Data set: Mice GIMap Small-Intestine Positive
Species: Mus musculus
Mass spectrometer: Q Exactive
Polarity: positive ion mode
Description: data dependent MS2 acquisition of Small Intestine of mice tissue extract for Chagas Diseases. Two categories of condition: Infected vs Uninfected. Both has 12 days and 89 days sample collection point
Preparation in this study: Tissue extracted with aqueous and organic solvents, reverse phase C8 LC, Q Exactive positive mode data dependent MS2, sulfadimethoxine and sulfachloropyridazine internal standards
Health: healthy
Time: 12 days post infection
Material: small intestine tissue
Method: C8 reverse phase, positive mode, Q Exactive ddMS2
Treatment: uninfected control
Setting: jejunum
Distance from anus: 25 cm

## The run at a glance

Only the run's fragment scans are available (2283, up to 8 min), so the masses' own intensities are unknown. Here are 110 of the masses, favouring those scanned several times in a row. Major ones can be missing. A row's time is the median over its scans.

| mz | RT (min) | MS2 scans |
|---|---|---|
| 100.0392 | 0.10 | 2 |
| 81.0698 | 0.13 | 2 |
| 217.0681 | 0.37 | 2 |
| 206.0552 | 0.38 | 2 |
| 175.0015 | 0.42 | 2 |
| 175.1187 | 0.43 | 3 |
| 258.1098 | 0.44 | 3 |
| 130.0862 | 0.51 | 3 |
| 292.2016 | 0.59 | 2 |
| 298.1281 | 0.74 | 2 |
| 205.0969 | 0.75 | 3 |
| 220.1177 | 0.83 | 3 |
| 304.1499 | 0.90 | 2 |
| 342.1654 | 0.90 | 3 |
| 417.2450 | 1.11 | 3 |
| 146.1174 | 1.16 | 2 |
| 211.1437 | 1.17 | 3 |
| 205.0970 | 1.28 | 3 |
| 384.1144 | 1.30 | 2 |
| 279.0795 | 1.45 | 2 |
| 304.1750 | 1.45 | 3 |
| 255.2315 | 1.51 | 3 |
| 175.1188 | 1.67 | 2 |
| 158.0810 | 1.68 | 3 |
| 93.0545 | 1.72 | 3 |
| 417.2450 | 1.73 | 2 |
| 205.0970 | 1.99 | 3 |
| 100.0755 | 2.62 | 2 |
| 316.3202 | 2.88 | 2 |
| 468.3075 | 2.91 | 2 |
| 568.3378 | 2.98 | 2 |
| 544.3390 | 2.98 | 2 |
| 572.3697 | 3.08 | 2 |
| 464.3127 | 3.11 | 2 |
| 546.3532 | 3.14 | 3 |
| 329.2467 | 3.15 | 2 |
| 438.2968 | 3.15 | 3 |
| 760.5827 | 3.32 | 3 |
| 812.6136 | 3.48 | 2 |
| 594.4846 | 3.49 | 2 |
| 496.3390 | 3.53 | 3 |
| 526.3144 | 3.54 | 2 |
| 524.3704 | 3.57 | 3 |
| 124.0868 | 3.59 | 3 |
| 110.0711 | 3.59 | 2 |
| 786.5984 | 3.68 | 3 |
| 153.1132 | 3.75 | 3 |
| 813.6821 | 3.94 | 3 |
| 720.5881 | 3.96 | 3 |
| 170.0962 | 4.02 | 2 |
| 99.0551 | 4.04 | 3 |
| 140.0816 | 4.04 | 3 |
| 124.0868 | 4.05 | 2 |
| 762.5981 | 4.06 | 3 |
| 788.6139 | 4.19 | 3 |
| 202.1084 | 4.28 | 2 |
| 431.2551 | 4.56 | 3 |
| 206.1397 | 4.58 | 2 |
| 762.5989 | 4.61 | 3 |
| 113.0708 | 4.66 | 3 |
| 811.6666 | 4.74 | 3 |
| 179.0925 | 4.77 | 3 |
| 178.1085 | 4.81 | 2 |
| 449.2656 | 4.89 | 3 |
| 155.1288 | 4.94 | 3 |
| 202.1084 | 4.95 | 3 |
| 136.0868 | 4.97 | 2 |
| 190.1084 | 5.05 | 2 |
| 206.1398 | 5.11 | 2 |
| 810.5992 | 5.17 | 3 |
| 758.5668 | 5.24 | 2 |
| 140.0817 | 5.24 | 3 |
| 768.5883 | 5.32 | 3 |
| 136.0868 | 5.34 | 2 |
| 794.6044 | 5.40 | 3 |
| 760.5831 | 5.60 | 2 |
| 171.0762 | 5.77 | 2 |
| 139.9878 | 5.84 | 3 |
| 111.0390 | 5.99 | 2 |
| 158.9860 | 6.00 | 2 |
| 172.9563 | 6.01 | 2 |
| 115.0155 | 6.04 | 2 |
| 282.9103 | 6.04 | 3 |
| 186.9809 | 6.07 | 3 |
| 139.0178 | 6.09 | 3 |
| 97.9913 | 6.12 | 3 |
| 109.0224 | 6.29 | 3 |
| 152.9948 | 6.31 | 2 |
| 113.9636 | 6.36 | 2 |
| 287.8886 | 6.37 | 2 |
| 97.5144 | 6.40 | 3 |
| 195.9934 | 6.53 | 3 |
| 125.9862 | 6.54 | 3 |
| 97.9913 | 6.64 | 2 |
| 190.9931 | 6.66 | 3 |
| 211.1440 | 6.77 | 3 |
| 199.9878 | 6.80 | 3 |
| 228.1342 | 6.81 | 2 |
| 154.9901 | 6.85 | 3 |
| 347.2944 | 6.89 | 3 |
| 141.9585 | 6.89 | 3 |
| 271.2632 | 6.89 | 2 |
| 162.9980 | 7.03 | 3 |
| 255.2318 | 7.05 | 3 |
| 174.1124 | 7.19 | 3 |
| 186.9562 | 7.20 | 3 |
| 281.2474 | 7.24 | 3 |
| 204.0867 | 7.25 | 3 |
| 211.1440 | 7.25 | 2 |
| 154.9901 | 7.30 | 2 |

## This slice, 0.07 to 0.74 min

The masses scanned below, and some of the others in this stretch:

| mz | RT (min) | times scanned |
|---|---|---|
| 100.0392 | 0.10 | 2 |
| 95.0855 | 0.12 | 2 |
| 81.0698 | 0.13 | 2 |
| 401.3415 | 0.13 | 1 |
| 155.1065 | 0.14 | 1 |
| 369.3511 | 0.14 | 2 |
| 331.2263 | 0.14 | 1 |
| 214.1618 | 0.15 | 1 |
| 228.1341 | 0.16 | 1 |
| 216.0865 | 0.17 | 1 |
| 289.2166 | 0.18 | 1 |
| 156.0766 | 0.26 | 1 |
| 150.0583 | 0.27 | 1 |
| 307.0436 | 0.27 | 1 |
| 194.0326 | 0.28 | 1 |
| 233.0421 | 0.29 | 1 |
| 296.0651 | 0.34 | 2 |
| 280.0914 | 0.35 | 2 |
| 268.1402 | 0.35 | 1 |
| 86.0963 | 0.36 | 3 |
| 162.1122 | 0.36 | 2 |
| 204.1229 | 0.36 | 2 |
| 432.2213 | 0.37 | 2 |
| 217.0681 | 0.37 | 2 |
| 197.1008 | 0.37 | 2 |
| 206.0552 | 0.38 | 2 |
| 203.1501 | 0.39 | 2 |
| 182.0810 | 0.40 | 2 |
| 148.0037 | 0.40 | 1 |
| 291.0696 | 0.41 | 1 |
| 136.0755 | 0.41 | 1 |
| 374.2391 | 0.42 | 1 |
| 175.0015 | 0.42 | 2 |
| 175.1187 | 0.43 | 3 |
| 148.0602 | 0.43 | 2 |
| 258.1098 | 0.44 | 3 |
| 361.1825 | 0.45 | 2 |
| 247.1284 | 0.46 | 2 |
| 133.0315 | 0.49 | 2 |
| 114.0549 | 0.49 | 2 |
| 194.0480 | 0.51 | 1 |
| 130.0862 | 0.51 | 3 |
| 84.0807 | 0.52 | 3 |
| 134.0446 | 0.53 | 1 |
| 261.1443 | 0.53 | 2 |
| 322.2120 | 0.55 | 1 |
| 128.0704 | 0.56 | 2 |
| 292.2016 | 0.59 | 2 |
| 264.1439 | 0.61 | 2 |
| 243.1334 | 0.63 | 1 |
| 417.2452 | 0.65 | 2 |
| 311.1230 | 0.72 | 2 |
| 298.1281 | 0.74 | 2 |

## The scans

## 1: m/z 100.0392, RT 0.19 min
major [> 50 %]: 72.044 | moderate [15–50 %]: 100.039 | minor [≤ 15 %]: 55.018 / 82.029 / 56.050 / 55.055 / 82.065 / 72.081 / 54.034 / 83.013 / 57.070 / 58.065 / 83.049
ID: The ion is C4H6NO2+. Estimated probability 1.00.
Peak formulas, by exact mass: 100.039: C4H6NO2+ (precursor) | 82.029: C4H4NO+ | 72.044: C3H6NO+ | 56.050: C3H6N+ | 55.018: C3H3O+

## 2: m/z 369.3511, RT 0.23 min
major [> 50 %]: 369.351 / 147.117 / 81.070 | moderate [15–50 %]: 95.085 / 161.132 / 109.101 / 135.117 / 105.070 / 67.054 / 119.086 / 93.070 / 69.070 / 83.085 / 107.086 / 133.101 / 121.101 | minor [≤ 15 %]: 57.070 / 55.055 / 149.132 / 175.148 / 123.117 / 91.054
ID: The ion is C27H45+. Estimated probability 1.00. Class: Steroids and steroid derivatives.
Peak formulas, by exact mass: 369.351: C27H45+ (precursor) | 175.148: C13H19+ | 161.132: C12H17+ | 149.132: C11H17+ | 147.117: C11H15+ | 135.117: C10H15+ | 133.101: C10H13+ | 123.117: C9H15+ | 121.101: C9H13+ | 119.086: C9H11+ | 109.101: C8H13+ | 107.086: C8H11+ | 105.070: C8H9+ | 95.085: C7H11+ | 93.070: C7H9+ | 91.054: C7H7+ | 83.085: C6H11+ | 81.070: C6H9+ | 69.070: C5H9+ | 67.054: C5H7+ | 57.070: C4H9+ | 55.055: C4H7+

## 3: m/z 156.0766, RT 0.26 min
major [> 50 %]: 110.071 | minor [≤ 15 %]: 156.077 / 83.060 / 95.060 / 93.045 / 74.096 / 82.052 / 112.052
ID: Putatively histidine (C6H9N3O2, [M+H]+): NC(Cc1cnc[nH]1)C(=O)O No standard was run, so an isomer is possible. Class: Organic acids and derivatives / Carboxylic acids and derivatives.
Peak formulas, by exact mass: 156.077: C6H10N3O2+ (precursor) | 110.071: C5H8N3+ histidine immonium | 95.060: C5H7N2+ | 93.045: C5H5N2+ | 83.060: C4H7N2+ from *Cc1cnc[nH]1

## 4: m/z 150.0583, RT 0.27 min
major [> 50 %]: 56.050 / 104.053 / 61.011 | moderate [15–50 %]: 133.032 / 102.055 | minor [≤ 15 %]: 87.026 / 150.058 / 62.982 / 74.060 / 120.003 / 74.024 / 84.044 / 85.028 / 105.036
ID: Putatively Methionine (C5H11NO2S, [M+H]+): CSCCC(N)C(=O)O.
Peak formulas, by exact mass: 150.058: C5H12NO2S+ (precursor) | 133.032: C5H9O2S+ | 105.036: C4H9OS+ | 104.053: C4H10NS+ | 102.055: C4H8NO2+ | 87.026: C4H7S+ | 85.028: C4H5O2+ | 84.044: C4H6NO+ | 74.060: C3H8NO+ | 74.024: C2H4NO2+ | 61.011: C2H5S+ | 56.050: C3H6N+

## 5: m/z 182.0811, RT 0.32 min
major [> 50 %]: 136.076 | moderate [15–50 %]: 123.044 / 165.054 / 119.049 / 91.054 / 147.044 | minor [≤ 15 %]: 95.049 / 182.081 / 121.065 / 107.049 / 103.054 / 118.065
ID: C9H11NO3, seen as [M+H]+. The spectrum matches Tyrosine, NC(Cc1ccc(O)cc1)C(=O)O (MSI level 2).
Peak formulas, by exact mass: 182.081: C9H12NO3+ (precursor) | 165.054: C9H9O3+ | 147.044: C9H7O2+ | 136.076: C8H10NO+ | 123.044: C7H7O2+ | 121.065: C8H9O+ | 119.049: C8H7O+ | 118.065: C8H8N+ | 107.049: C7H7O+ | 103.054: C8H7+ | 95.049: C6H7O+ | 91.054: C7H7+

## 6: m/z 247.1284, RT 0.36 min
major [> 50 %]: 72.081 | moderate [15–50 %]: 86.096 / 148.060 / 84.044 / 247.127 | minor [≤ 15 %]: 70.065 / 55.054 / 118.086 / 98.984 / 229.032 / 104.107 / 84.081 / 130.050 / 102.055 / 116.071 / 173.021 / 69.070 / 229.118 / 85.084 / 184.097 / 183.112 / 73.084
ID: C10H18N2O5, [M+H]+: Val-Glu or an isomer (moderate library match). NC(C(=O)NC(CCC(=O)O)C(=O)O)C(C)C.
Peak formulas, by exact mass: 247.127: C10H19N2O5+ (precursor) | 148.060: C5H10NO4+ | 130.050: C5H8NO3+ | 102.055: C4H8NO2+ | 84.044: C4H6NO+ | 72.081: C4H10N+ | 55.054: C4H7+

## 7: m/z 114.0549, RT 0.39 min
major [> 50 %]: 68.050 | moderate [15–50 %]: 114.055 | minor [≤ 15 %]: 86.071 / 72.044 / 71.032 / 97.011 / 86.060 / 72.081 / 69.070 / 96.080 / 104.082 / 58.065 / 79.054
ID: The ion is C5H8NO2+. Estimated probability 1.00. Class: Carboxylic acids and derivatives.
Possible structures (probability): 0.35 1-Pyrroline-5-carboxylic acid, O=C(O)C1CCC=N1 as [M+H]+ | 0.05 4-hydroxyproline, O=C(O)C1CC(O)CN1 as [M+H-H2O]+ | 0.04 Propargylglycine, C#CCC(N)C(=O)O as [M+H]+ | 0.03 Acetic acid, 2-(prop-2-ynylamino)-, C#CCNCC(=O)O as [M+H]+ | 0.53 not listed
Peak formulas, by exact mass: 114.055: C5H8NO2+ (precursor) | 68.050: C4H6N+

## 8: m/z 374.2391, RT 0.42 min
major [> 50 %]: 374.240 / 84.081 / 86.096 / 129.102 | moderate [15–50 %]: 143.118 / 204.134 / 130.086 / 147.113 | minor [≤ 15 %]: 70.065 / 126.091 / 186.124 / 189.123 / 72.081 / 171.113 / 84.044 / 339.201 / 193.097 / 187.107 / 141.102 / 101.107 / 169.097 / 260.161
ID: Ion C16H32N5O5+, likely [M+H]+ of C16H31N5O5; structure open. Estimated probability 1.00. Class: Polypeptides.
Possible structures for C16H31N5O5 [M+H]+ (probability): 0.19 CC(C)CC(NC(=O)CN)C(=O)NCC(=O)NC(CCCCN)C(=O)O (in silico) | 0.81 not listed
Peak formulas, by exact mass: 374.240: C16H32N5O5+ (precursor) | 339.201: C16H27N4O4+ | 204.134: C8H18N3O3+ | 193.097: C10H13N2O2+ | 189.123: C8H17N2O3+ | 187.107: C8H15N2O3+ | 186.124: C8H16N3O2+ | 171.113: C8H15N2O2+ | 147.113: C6H15N2O2+ | 143.118: C7H15N2O+ | 141.102: C7H13N2O+ | 130.086: C6H12NO2+ | 129.102: C6H13N2O+ | 126.091: C7H12NO+ | 101.107: C5H13N2+ | 86.096: C5H12N+ | 84.081: C5H10N+ | 84.044: C4H6NO+ | 72.081: C4H10N+ | 70.065: C4H8N+

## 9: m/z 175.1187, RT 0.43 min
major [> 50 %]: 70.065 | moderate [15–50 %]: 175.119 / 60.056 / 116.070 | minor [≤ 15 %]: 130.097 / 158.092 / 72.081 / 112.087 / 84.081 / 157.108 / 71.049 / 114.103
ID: Putatively Arginine (C6H14N4O2, [M+H]+): N=C(N)NCCCC(N)C(=O)O Regioisomers cannot be ruled out by MS2.
Peak formulas, by exact mass: 175.119: C6H15N4O2+ (precursor) | 158.092: C6H12N3O2+ | 130.097: C5H12N3O+ | 116.070: C5H10NO2+ from *CCCC(N)C(=O)O | 112.087: C5H10N3+ | 72.081: C4H10N+ | 71.049: C4H7O+ | 70.065: C4H8N+

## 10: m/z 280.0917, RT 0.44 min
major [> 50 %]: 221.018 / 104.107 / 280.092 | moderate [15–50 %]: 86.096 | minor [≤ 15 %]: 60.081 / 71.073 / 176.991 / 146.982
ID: Putatively Glycero-3-phosphocholine (C8H20NO6P, [M+Na]+): O(CC[N+](C)(C)C)P(=O)([O-])OCC(O)CO. Belongs to Glycerophospholipids.
Peak formulas, by exact mass: 280.092: C8H20NNaO6P+ (precursor) | 221.018: C5H11NaO6P+ from *CCOP(=O)([O-])OCC(O)CO | 176.991: C3H7NaO5P+ | 146.982: C2H5NaO4P+ | 104.107: C5H14NO+ choline | 86.096: C5H12N+ | 60.081: C3H10N+ protonated trimethylamine

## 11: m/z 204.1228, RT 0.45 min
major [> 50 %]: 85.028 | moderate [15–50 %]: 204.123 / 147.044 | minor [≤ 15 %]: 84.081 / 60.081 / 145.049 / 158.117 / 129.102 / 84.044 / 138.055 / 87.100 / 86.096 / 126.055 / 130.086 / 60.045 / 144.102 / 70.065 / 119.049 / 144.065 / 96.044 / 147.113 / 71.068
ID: The ion is C9H18NO4+. Estimated probability 1.00.
Peak formulas, by exact mass: 204.123: C9H18NO4+ (precursor) | 158.117: C8H16NO2+ | 145.049: C6H9O4+ | 138.055: C7H8NO2+ | 86.096: C5H12N+ | 85.028: C4H5O2+ | 84.081: C5H10N+ | 84.044: C4H6NO+ | 60.081: C3H10N+

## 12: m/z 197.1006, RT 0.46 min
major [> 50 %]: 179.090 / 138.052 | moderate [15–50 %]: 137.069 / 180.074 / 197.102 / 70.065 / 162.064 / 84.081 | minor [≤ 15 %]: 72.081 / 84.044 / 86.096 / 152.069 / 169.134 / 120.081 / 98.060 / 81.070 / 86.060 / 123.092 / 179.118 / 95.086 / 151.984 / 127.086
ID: Elutes with scan 9, and together they fit one molecule, C6H14N4O2, as [M+H]+ there and [M+Na]+ here. C6H14N4O2, [M+Na]+: Arginine or an isomer (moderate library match). N=C(N)NCCCC(N)C(=O)O.
Peak formulas, by exact mass: 197.102: C6H14N4NaO2+ (precursor) | 180.074: C6H11N3NaO2+ | 179.090: C6H12N4NaO+ | 138.052: C5H9NNaO2+ | 137.069: C5H10N2NaO+

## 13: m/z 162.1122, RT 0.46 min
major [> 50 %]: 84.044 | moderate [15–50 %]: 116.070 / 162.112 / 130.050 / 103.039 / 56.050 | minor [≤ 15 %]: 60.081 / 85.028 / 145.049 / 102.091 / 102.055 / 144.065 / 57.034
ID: The ion is C7H16NO3+. Estimated probability 1.00. Class: Organonitrogen compounds.
Peak formulas, by exact mass: 162.112: C7H16NO3+ (precursor) | 116.070: C5H10NO2+ | 103.039: C4H7O3+ | 102.091: C5H12NO+ | 85.028: C4H5O2+ | 84.044: C4H6NO+ | 60.081: C3H10N+ | 56.050: C3H6N+

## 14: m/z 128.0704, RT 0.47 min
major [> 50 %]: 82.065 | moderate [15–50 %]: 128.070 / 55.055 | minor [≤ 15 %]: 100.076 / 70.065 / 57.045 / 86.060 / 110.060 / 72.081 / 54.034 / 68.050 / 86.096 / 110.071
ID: The ion is C6H10NO2+. Estimated probability 1.00.
Peak formulas, by exact mass: 128.070: C6H10NO2+ (precursor) | 100.076: C5H10NO+ | 82.065: C5H8N+ | 55.055: C4H7+

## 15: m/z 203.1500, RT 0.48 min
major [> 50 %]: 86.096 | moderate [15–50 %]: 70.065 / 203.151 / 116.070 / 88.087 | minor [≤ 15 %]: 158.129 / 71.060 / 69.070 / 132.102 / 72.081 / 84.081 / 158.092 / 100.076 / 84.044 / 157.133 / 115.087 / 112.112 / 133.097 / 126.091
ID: Ion C8H19N4O2+, likely [M+H]+ of C8H18N4O2; structure open. Estimated probability 0.96. Class: Carboxylic acids and derivatives.
Possible structures for C8H18N4O2 [M+H]+ (probability): 0.21 Symmetric dimethylarginine, CN=C(NC)NCCCC(N)C(=O)O | 0.79 not listed
Peak formulas, by exact mass: 203.151: C8H19N4O2+ (precursor) | 158.129: C7H16N3O+ | 132.102: C6H14NO2+ | 116.070: C5H10NO2+ | 88.087: C3H10N3+ | 86.096: C5H12N+ | 84.081: C5H10N+ | 72.081: C4H10N+ | 71.060: C3H7N2+ | 70.065: C4H8N+ | 69.070: C5H9+

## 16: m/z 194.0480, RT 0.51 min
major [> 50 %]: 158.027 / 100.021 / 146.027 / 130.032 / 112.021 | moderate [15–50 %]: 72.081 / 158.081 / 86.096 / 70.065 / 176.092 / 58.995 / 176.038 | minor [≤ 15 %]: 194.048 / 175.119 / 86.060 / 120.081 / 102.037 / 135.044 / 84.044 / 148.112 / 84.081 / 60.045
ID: Ion C6H12NO4S+, likely [M+H]+ of C6H11NO4S; structure open. Estimated probability 0.93. Class: Carboxylic acids and derivatives.
Possible structures for C6H11NO4S [M+H]+ (probability): 0.16 2-(1,2-dihydroxyethyl)-1,3-thiazolidine-4-carboxylic acid, O=C(O)C1CSC(C(O)CO)N1 | 0.84 not listed
Peak formulas, by exact mass: 194.048: C6H12NO4S+ (precursor) | 176.038: C6H10NO3S+ | 158.027: C6H8NO2S+ | 146.027: C5H8NO2S+ | 130.032: C5H8NOS+ | 112.021: C5H6NS+ | 102.037: C4H8NS+ | 100.021: C4H6NS+ | 86.096: C5H12N+ | 86.060: C4H8NO+ | 84.081: C5H10N+ | 84.044: C4H6NO+ | 72.081: C4H10N+ | 70.065: C4H8N+ | 60.045: C2H6NO+ | 58.995: C2H3S+

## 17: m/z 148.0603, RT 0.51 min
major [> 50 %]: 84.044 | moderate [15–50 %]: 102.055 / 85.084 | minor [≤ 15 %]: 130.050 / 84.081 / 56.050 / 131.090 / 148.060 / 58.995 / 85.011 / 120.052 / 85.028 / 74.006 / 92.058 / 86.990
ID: Neutral formula C5H9NO4 ([M+H]+); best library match glutamic acid, SMILES OC(=O)C(N)CCC(=O)O. Compound class: Organic acids and derivatives > Carboxylic acids and derivatives.
Peak formulas, by exact mass: 148.060: C5H10NO4+ (precursor) | 130.050: C5H8NO3+ | 102.055: C4H8NO2+ | 85.028: C4H5O2+ | 84.044: C4H6NO+ | 56.050: C3H6N+

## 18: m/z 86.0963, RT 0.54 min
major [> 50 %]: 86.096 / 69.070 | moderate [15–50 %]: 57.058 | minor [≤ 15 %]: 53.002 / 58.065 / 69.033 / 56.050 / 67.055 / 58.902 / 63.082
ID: The ion is C5H12N+. Estimated probability 1.00.
Peak formulas, by exact mass: 86.096: C5H12N+ (precursor) | 69.070: C5H9+ | 58.065: C3H8N+ | 56.050: C3H6N+

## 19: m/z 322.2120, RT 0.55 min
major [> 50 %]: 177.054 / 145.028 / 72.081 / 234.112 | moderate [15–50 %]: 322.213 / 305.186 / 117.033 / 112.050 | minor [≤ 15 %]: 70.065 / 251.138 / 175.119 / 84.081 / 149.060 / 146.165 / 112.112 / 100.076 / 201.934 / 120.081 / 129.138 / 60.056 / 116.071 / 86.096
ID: Ion C17H28N3O3+, likely [M+H]+ of C17H27N3O3; structure open. Estimated probability 0.97.
Possible structures for C17H27N3O3 [M+H]+ (probability): 0.18 COc1cc(C=CC(=O)NCCCNCCCCN)ccc1O (in silico) | 0.16 COc1cc(C=CC(=O)NCCCCNCCCN)ccc1O | 0.66 not listed
Peak formulas, by exact mass: 322.213: C17H28N3O3+ (precursor) | 305.186: C17H25N2O3+ | 251.138: C13H19N2O3+ | 234.112: C13H16NO3+ | 177.054: C10H9O3+ | 149.060: C9H9O2+ | 146.165: C7H20N3+ | 145.028: C9H5O2+ | 117.033: C8H5O+ | 112.112: C7H14N+ | 112.050: C4H6N3O+ | 84.081: C5H10N+ | 72.081: C4H10N+ | 70.065: C4H8N+

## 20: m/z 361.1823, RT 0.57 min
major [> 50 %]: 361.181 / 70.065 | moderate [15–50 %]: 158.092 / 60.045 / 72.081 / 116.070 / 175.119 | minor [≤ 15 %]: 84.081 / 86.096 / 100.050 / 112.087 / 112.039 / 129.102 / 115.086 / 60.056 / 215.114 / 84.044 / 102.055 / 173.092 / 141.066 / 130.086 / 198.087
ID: Ion C13H25N6O6+, likely [M+H]+ of C13H24N6O6; structure open. Estimated probability 0.99. Class: Polypeptides.
Peak formulas, by exact mass: 361.181: C13H25N6O6+ (precursor) | 215.114: C8H15N4O3+ | 198.087: C8H12N3O3+ | 175.119: C6H15N4O2+ | 173.092: C7H13N2O3+ | 158.092: C6H12N3O2+ | 141.066: C6H9N2O2+ | 130.086: C6H12NO2+ | 129.102: C6H13N2O+ | 116.070: C5H10NO2+ | 115.086: C5H11N2O+ | 112.087: C5H10N3+ | 112.039: C5H6NO2+ | 102.055: C4H8NO2+ | 100.050: C3H6N3O+ | 86.096: C5H12N+ | 84.081: C5H10N+ | 84.044: C4H6NO+ | 72.081: C4H10N+ | 70.065: C4H8N+ | 60.045: C2H6NO+

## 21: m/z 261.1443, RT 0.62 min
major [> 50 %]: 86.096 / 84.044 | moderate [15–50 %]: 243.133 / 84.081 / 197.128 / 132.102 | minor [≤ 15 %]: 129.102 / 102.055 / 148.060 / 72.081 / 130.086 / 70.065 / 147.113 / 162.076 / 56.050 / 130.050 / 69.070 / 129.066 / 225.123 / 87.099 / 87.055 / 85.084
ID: Level 3: C11H20N2O5 | [M+H]+ | Leu-Glu or isomer | CC(C)CC(N)C(=O)NC(CCC(=O)O)C(=O)O.
Peak formulas, by exact mass: 243.133: C11H19N2O4+ | 162.076: C6H12NO4+ | 148.060: C5H10NO4+ | 147.113: C6H15N2O2+ | 130.086: C6H12NO2+ | 130.050: C5H8NO3+ | 129.102: C6H13N2O+ | 102.055: C4H8NO2+ | 86.096: C5H12N+ | 84.081: C5H10N+ | 84.044: C4H6NO+ | 72.081: C4H10N+ | 70.065: C4H8N+ | 69.070: C5H9+

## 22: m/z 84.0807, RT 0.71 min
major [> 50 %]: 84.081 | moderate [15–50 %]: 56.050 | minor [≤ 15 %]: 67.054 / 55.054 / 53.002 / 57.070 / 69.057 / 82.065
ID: The ion is C5H10N+. Estimated probability 1.00.
Peak formulas, by exact mass: 84.081: C5H10N+ (precursor) | 67.054: C5H7+ | 56.050: C3H6N+ | 55.054: C4H7+

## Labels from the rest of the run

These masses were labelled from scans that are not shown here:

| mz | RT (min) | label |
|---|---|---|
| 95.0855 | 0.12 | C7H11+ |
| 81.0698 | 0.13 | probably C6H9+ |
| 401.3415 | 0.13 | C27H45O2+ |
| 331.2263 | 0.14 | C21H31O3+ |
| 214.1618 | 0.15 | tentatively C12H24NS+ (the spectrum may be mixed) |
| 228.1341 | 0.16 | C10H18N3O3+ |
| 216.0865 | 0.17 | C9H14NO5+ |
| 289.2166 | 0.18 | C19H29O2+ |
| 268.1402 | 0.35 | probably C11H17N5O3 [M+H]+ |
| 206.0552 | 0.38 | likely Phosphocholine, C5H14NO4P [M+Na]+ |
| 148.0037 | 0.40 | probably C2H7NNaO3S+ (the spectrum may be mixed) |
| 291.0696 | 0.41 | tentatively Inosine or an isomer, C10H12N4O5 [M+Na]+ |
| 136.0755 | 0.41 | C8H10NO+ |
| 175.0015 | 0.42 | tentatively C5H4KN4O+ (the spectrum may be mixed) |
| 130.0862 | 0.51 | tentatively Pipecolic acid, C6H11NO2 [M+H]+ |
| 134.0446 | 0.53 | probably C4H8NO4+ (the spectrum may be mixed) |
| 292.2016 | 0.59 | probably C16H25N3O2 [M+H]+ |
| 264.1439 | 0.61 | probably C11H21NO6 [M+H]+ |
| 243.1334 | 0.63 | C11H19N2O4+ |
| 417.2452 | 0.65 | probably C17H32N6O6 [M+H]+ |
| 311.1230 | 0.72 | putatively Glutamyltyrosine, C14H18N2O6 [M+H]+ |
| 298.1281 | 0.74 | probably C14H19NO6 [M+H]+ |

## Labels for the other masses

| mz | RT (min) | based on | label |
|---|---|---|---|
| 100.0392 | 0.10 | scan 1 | C4H6NO2+ |
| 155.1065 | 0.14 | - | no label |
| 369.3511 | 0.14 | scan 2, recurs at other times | C27H45+ (perhaps background, or a peak's tail) |
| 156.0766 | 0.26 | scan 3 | putatively histidine, C6H9N3O2 [M+H]+ |
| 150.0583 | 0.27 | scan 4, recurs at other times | putatively Methionine, C5H11NO2S [M+H]+ (perhaps background, or a peak's tail) |
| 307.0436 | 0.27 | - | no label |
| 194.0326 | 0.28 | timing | probably [M+K]+ of the molecule that gives 156.0766 (putatively histidine) |
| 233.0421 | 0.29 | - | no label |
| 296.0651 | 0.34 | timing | probably [M+K]+ of the molecule that gives 280.0914 (putatively Glycero-3-phosphocholine) |
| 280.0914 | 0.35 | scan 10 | putatively Glycero-3-phosphocholine, C8H20NO6P [M+Na]+ |
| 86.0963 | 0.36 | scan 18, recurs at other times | C5H12N+ (perhaps background, or a peak's tail) |
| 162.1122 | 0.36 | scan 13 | C7H16NO3+ |
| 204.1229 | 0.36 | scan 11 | C9H18NO4+ |
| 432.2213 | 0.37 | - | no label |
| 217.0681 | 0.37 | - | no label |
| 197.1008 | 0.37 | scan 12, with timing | probably [M+Na]+ of the molecule that gives 175.1187 (putatively Arginine) |
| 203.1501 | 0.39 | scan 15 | probably C8H18N4O2 [M+H]+ |
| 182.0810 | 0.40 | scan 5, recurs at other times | putatively Tyrosine, C9H11NO3 [M+H]+ (perhaps background, or a peak's tail) |
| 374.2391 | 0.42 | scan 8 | probably C16H31N5O5 [M+H]+ |
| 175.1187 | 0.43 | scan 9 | putatively Arginine, C6H14N4O2 [M+H]+ |
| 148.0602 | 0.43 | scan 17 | putatively glutamic acid, C5H9NO4 [M+H]+ |
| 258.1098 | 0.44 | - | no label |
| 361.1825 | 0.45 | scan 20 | probably C13H24N6O6 [M+H]+ |
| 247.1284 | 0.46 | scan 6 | tentatively Val-Glu or an isomer, C10H18N2O5 [M+H]+ |
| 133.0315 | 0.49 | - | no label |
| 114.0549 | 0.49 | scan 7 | C5H8NO2+ |
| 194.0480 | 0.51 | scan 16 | probably C6H11NO4S [M+H]+ |
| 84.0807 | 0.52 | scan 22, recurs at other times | C5H10N+ (perhaps background, or a peak's tail) |
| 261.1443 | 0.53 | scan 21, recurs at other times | tentatively Leu-Glu or an isomer, C11H20N2O5 [M+H]+ (perhaps background, or a peak's tail) |
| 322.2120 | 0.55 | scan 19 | probably C17H27N3O3 [M+H]+ |
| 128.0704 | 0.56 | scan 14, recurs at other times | C6H10NO2+ (perhaps background, or a peak's tail) |

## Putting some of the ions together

- At 0.26 min, 2 masses probably come from one molecule, putatively histidine (C6H9N3O2): 156.0766 [M+H]+ and 194.0326 [M+K]+.
- At 0.35 min, 2 masses probably come from one molecule, putatively Glycero-3-phosphocholine (C8H20NO6P): 280.0914 [M+Na]+ and 296.0651 [M+K]+.
- At 0.43 min, 2 masses probably come from one molecule, putatively Arginine (C6H14N4O2): 175.1187 [M+H]+ and 197.1008 [M+Na]+.